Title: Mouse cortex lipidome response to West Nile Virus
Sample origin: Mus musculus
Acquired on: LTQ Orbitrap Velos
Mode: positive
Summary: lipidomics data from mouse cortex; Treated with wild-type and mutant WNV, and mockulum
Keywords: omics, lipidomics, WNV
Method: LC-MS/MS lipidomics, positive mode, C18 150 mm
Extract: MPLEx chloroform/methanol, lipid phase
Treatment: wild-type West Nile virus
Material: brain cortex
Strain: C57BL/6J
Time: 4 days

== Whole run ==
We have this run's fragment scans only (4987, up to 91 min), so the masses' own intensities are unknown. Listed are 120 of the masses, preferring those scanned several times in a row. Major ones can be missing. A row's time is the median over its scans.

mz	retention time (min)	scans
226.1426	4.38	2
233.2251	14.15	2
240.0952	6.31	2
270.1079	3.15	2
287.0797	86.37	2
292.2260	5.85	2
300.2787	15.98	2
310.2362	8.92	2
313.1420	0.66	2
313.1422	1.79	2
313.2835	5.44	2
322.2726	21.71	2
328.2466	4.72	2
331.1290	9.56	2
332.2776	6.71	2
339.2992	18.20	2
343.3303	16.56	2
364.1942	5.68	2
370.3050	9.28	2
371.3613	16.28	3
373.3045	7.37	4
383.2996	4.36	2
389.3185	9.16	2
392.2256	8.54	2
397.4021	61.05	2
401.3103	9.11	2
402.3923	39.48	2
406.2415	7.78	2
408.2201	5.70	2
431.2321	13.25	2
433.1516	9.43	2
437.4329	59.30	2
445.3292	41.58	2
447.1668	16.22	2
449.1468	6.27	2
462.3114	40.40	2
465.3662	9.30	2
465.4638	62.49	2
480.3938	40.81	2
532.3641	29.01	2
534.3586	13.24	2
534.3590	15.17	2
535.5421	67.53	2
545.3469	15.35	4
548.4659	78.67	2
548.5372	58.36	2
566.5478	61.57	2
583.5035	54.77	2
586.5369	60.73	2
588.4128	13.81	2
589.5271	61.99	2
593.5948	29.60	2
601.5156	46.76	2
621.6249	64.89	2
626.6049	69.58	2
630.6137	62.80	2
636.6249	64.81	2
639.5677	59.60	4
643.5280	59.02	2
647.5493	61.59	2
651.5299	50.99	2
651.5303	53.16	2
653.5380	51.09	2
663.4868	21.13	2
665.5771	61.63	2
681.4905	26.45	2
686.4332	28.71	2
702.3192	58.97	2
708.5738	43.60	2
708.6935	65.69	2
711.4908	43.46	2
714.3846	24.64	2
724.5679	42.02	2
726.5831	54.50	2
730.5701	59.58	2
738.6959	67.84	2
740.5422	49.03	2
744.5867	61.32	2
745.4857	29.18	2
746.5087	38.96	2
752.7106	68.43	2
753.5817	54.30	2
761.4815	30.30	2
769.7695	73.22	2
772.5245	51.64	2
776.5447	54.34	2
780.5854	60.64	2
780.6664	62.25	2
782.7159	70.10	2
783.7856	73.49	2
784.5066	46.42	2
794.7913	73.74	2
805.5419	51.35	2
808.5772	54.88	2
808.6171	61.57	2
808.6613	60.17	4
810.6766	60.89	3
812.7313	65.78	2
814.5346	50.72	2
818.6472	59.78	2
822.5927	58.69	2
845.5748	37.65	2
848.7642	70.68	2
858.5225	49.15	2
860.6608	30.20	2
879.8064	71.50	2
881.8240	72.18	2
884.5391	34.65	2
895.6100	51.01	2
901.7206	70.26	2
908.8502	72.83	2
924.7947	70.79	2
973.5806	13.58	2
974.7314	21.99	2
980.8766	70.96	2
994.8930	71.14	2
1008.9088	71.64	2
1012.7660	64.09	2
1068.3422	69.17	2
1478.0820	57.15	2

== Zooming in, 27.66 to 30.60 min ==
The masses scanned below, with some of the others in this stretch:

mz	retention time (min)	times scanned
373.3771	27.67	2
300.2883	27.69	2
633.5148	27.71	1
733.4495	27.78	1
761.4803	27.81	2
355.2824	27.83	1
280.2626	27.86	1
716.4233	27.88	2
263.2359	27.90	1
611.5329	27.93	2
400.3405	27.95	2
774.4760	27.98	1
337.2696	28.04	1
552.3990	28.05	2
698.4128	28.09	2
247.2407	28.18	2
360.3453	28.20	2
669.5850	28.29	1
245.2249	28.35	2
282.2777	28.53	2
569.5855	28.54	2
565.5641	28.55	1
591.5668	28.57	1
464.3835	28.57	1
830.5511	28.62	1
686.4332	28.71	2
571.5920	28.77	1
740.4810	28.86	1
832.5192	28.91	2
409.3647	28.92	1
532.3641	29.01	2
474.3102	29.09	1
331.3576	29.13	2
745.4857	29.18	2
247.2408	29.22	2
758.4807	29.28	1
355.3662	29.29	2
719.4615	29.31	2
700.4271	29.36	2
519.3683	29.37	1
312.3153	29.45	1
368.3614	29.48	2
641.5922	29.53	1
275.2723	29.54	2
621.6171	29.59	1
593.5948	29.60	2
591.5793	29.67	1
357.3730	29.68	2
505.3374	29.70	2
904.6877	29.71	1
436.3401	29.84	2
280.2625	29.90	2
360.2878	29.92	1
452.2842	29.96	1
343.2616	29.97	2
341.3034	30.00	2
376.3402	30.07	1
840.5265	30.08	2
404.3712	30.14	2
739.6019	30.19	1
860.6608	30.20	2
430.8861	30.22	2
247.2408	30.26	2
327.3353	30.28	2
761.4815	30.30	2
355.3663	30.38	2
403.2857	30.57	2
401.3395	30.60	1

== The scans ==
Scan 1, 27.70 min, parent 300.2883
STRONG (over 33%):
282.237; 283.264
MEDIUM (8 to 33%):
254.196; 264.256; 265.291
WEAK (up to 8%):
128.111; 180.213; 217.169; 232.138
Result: The ion is C18H38NO2+. (p = 0.99).
Fragment ions: 283.264: C18H35O2+

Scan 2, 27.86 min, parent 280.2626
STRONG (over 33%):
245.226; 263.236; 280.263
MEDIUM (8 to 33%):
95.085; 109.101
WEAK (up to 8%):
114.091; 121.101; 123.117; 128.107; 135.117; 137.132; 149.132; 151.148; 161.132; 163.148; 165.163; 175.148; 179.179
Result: The ion is C18H34NO+. (p = 1.00).
Fragment ions: 280.263: C18H34NO+ (precursor) | 263.236: C18H31O+ | 245.226: C18H29+ | 179.179: C13H23+ | 165.163: C12H21+ | 163.148: C12H19+ | 151.148: C11H19+ | 149.132: C11H17+ | 137.132: C10H17+ | 135.117: C10H15+ | 128.107: C7H14NO+ | 123.117: C9H15+ | 121.101: C9H13+ | 114.091: C6H12NO+ | 109.101: C8H13+ | 95.085: C7H11+

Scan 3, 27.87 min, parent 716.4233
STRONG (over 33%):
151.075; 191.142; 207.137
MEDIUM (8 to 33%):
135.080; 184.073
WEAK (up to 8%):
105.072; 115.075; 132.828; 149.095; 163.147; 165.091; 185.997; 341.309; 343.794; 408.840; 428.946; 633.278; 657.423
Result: Tentative composition C42H58N3O7+. (p = 0.67).
Candidates for C42H57N3O7 [M+H]+, with the chance of each: 16% Cc1cc(C(C)(C)C)c(O)c(C)c1Cn1c(=O)n(Cc2c(C)cc(C(C)(C)C)c(O)c2C)c(=O)n(Cc2c(C)c(O)c(C(C)(C)C)c(O)c2C)c1=O (in silico) | 84% something else
Fragment ions: 657.423: C41H57N2O5+ | 207.137: C13H19O2+ | 191.142: C13H19O+ | 165.091: C10H13O2+ | 151.075: C9H11O2+ | 135.080: C9H11O+

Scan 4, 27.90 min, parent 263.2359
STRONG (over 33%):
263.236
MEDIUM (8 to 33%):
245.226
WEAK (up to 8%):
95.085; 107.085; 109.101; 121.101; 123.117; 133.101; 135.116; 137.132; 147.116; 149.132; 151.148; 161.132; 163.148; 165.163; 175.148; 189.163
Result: The ion is C18H31O+. (p = 1.00).
Fragment ions: 263.236: C18H31O+ (precursor) | 245.226: C18H29+ | 189.163: C14H21+ | 175.148: C13H19+ | 165.163: C12H21+ | 163.148: C12H19+ | 161.132: C12H17+ | 151.148: C11H19+ | 149.132: C11H17+ | 147.116: C11H15+ | 137.132: C10H17+ | 135.116: C10H15+ | 133.101: C10H13+ | 123.117: C9H15+ | 121.101: C9H13+ | 109.101: C8H13+ | 107.085: C8H11+ | 95.085: C7H11+

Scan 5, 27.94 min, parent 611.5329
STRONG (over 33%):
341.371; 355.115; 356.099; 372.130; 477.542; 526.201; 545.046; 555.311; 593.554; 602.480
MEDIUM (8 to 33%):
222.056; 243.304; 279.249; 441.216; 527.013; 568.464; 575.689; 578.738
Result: Likely siloxane background ion. This scan alone may not settle the call. (p = 0.93)

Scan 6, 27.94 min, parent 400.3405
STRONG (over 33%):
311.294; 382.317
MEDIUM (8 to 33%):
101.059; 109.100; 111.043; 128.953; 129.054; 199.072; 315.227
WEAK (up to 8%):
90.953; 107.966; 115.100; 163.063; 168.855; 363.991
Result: Tentative composition C23H46NO4+. (p = 0.51).
Fragment ions: 311.294: C20H39O2+ | 129.054: C6H9O3+ | 111.043: C6H7O2+ | 109.100: C8H13+ | 101.059: C5H9O2+

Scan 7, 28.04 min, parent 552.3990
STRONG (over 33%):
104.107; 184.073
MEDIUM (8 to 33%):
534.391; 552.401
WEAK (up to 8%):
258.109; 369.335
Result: Lipid: LPC 20:0 (C28H58NO7P, [M+H]+).
Fragment ions: 552.401: C28H59NO7P+ (precursor) | 534.391: C28H57NO6P+ | 184.073: C5H15NO4P+ | 104.107: C5H14NO+

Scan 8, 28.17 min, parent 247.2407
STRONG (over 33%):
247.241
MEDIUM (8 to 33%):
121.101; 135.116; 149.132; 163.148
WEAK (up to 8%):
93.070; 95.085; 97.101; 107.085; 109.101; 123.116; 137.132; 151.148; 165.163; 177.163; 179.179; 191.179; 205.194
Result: The ion is C18H31+. (p = 1.00).
Fragment ions: 247.241: C18H31+ (precursor) | 205.194: C15H25+ | 191.179: C14H23+ | 179.179: C13H23+ | 177.163: C13H21+ | 165.163: C12H21+ | 163.148: C12H19+ | 151.148: C11H19+ | 149.132: C11H17+ | 137.132: C10H17+ | 135.116: C10H15+ | 123.116: C9H15+ | 121.101: C9H13+ | 109.101: C8H13+ | 107.085: C8H11+ | 97.101: C7H13+ | 95.085: C7H11+ | 93.070: C7H9+

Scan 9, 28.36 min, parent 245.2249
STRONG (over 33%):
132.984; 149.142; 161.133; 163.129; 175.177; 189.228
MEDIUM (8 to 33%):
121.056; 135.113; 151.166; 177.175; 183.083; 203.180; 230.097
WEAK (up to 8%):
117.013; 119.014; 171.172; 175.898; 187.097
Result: The ion is C18H29+. This scan alone may not settle the call. Some main peaks are unassigned, so the spectrum may be mixed.

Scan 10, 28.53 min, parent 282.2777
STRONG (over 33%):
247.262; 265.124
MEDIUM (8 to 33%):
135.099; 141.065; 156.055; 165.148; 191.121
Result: The ion is C18H36NO+. Some main peaks are unassigned, so the spectrum may be mixed.

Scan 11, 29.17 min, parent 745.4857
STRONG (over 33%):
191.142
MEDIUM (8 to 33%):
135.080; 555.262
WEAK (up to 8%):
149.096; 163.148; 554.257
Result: Low-mass fragments fit 163.148 C12H19+, 135.080 C9H11O+. Tentative formulas, best first: C43H69O10+ 0.37.

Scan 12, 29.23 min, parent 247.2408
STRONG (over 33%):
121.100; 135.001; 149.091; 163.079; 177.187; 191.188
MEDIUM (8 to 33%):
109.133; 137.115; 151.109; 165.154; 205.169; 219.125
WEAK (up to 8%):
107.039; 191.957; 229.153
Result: The ion is C18H31+. This scan alone may not settle the call. Some main peaks are unassigned, so the spectrum may be mixed.

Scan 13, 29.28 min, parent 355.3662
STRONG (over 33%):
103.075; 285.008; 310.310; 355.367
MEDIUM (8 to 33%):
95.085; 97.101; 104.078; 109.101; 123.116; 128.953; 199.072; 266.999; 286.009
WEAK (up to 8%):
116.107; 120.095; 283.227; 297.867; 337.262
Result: Likely siloxane background ion. (p = 0.95)

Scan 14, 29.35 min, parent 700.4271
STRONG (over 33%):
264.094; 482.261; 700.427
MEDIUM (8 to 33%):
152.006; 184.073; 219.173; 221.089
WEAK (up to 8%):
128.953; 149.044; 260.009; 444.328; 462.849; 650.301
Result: Tentative composition C42H58N3O6+. Another ion of the same compound would help confirm this. (p = 0.62).
Fragment ions: 700.427: C42H58N3O6+ (precursor) | 482.261: C27H36N3O5+ | 219.173: C15H23O+ | 149.044: C5H9O5+

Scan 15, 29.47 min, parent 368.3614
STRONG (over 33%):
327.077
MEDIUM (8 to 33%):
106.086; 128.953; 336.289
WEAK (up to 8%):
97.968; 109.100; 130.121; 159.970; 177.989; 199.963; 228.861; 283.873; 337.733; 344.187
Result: Low-mass fragments fit 109.100 C8H13+, 106.086 C4H12NO2+.

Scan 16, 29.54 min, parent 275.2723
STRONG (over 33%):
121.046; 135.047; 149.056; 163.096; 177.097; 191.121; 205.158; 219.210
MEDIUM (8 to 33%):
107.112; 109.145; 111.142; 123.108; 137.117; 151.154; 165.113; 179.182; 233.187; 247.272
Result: The ion is C20H35+. This scan alone may not settle the call. Some main peaks are unassigned, so the spectrum may be mixed.

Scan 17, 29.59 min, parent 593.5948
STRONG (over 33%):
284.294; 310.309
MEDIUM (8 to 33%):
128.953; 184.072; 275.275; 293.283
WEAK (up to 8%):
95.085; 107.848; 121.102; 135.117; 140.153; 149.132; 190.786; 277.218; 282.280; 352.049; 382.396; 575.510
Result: Tentative composition C38H77N2O2+. This scan alone may not settle the call. (p = 0.70).
Fragment ions: 310.309: C20H40NO+ | 293.283: C20H37O+ | 284.294: C18H38NO+ | 282.280: C18H36NO+ | 149.132: C11H17+ | 135.117: C10H15+ | 95.085: C7H11+

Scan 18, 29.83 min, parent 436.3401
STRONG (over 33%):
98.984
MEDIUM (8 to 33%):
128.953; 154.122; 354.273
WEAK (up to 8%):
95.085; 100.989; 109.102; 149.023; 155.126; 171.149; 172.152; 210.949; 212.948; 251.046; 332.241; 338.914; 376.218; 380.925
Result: Tentative composition C26H46NO4+. This scan alone may not settle the call. Some main peaks are unassigned, so the spectrum may be mixed.

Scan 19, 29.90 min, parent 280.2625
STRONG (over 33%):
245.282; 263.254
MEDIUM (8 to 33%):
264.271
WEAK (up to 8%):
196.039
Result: The ion is C18H34NO+. This scan alone may not settle the call. Some main peaks are unassigned, so the spectrum may be mixed.

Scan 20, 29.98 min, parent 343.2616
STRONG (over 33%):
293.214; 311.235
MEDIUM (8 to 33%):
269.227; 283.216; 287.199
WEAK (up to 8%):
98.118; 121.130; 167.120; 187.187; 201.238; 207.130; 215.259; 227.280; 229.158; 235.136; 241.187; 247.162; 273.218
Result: Tentative composition C23H35O2+. (p = 0.69).
Fragment ions: 311.235: C22H31O+ | 287.199: C19H27O2+ | 269.227: C20H29+ | 229.158: C16H21O+

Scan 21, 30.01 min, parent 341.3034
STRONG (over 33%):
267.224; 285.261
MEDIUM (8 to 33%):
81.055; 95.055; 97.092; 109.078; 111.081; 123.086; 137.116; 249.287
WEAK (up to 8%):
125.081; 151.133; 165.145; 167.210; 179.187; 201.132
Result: Tentative composition C21H41O3+. This scan alone may not settle the call. Some main peaks are unassigned, so the spectrum may be mixed.

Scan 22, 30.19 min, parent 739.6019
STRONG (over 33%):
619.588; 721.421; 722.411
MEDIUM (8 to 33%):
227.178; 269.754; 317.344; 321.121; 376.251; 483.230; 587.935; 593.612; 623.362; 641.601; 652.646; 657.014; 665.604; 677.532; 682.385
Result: Precursor loses C2H2O3 to 665.604.

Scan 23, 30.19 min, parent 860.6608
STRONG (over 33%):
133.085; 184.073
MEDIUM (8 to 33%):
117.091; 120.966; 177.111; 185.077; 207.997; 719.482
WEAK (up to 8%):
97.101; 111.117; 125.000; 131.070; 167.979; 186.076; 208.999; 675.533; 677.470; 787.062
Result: Low-mass fragments fit 117.091 C6H13O2+, 97.101 C7H13+.

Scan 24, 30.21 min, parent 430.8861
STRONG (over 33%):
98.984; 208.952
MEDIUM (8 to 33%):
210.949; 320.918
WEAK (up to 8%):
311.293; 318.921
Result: Likely inorganic or metal-containing ion. (p = 0.80)

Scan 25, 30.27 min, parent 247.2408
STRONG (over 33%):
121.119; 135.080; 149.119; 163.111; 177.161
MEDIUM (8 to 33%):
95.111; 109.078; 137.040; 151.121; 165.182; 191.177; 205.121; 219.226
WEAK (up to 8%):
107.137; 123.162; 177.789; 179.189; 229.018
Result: The ion is C18H31+. This scan alone may not settle the call. Some main peaks are unassigned, so the spectrum may be mixed.

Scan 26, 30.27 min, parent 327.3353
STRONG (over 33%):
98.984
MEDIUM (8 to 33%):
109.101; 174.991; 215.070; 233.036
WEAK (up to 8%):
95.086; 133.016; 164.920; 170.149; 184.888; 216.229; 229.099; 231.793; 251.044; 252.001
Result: Low-mass fragments fit 109.101 C8H13+, 95.086 C7H11+.

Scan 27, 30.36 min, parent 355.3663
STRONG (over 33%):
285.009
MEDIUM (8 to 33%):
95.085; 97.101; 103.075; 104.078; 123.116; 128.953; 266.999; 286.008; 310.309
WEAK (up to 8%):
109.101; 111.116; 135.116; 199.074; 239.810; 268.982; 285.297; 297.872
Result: Likely siloxane background ion. (p = 0.95)

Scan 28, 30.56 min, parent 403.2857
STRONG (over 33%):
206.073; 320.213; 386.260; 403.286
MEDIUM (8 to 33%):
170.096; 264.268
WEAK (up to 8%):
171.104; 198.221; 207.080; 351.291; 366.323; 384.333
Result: Precursor loses NH3 to 386.260. Low-mass fragments fit 170.096 C12H12N+. Tentative formulas, best first: C25H40ClN2+ 0.24.

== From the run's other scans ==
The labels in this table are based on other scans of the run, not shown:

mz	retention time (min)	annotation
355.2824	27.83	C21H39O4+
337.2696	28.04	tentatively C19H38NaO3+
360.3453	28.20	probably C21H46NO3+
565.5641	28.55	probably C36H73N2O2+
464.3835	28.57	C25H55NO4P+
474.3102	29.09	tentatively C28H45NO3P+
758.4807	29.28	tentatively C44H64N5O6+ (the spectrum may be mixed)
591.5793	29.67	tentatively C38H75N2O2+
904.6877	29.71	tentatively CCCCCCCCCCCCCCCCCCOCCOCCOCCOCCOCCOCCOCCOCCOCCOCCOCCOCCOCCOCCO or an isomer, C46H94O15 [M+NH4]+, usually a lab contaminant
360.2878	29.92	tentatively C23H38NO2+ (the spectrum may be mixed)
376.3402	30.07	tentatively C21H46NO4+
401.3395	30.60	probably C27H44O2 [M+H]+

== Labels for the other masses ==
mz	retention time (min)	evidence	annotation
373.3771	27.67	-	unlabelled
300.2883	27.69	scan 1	C18H38NO2+
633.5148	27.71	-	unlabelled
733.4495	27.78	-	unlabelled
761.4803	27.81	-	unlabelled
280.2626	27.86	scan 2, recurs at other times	C18H34NO+ (perhaps background, or a peak's tail)
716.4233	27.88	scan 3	tentatively C42H58N3O7+
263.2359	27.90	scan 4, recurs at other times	C18H31O+ (perhaps background, or a peak's tail)
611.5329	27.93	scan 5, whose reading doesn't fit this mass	unlabelled
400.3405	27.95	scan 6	tentatively C23H46NO4+
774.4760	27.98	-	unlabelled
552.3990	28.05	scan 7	LPC 20:0, C28H58NO7P [M+H]+
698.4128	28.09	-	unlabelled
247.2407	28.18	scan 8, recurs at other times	C18H31+ (perhaps background, or a peak's tail)
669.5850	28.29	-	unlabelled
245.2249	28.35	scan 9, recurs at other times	probably C18H29+ (the spectrum may be mixed) (perhaps background, or a peak's tail)
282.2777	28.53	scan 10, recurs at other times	probably C18H36NO+ (the spectrum may be mixed) (perhaps background, or a peak's tail)
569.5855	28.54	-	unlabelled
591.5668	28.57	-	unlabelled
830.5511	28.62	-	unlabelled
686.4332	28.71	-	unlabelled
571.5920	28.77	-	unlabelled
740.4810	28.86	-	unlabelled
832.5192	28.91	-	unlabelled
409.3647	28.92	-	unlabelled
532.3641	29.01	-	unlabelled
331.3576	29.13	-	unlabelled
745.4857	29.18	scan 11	unlabelled
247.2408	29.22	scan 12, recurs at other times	probably C18H31+ (the spectrum may be mixed) (perhaps background, or a peak's tail)
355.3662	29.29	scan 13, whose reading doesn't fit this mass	unlabelled
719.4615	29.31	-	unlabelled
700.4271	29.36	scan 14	tentatively C42H58N3O6+
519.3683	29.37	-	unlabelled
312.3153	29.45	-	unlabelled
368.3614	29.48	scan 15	unlabelled
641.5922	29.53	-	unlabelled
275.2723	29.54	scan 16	probably C20H35+ (the spectrum may be mixed)
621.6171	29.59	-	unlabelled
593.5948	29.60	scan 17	tentatively C38H77N2O2+
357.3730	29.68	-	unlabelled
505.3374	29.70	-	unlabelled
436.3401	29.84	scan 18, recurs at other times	tentatively C26H46NO4+ (the spectrum may be mixed) (perhaps background, or a peak's tail)
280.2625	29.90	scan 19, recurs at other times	probably C18H34NO+ (the spectrum may be mixed) (perhaps background, or a peak's tail)
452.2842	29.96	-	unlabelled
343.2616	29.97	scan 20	tentatively C23H35O2+
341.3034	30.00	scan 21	tentatively C21H41O3+ (the spectrum may be mixed)
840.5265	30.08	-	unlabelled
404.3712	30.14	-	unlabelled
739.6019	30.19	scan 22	unlabelled
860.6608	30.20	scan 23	unlabelled
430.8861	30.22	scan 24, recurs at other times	probably an inorganic or metal-containing ion (perhaps background, or a peak's tail)
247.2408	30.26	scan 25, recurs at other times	probably C18H31+ (the spectrum may be mixed) (perhaps background, or a peak's tail)
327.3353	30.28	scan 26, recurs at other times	unlabelled (perhaps background, or a peak's tail)
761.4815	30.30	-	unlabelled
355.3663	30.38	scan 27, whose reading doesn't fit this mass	unlabelled
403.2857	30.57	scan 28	unlabelled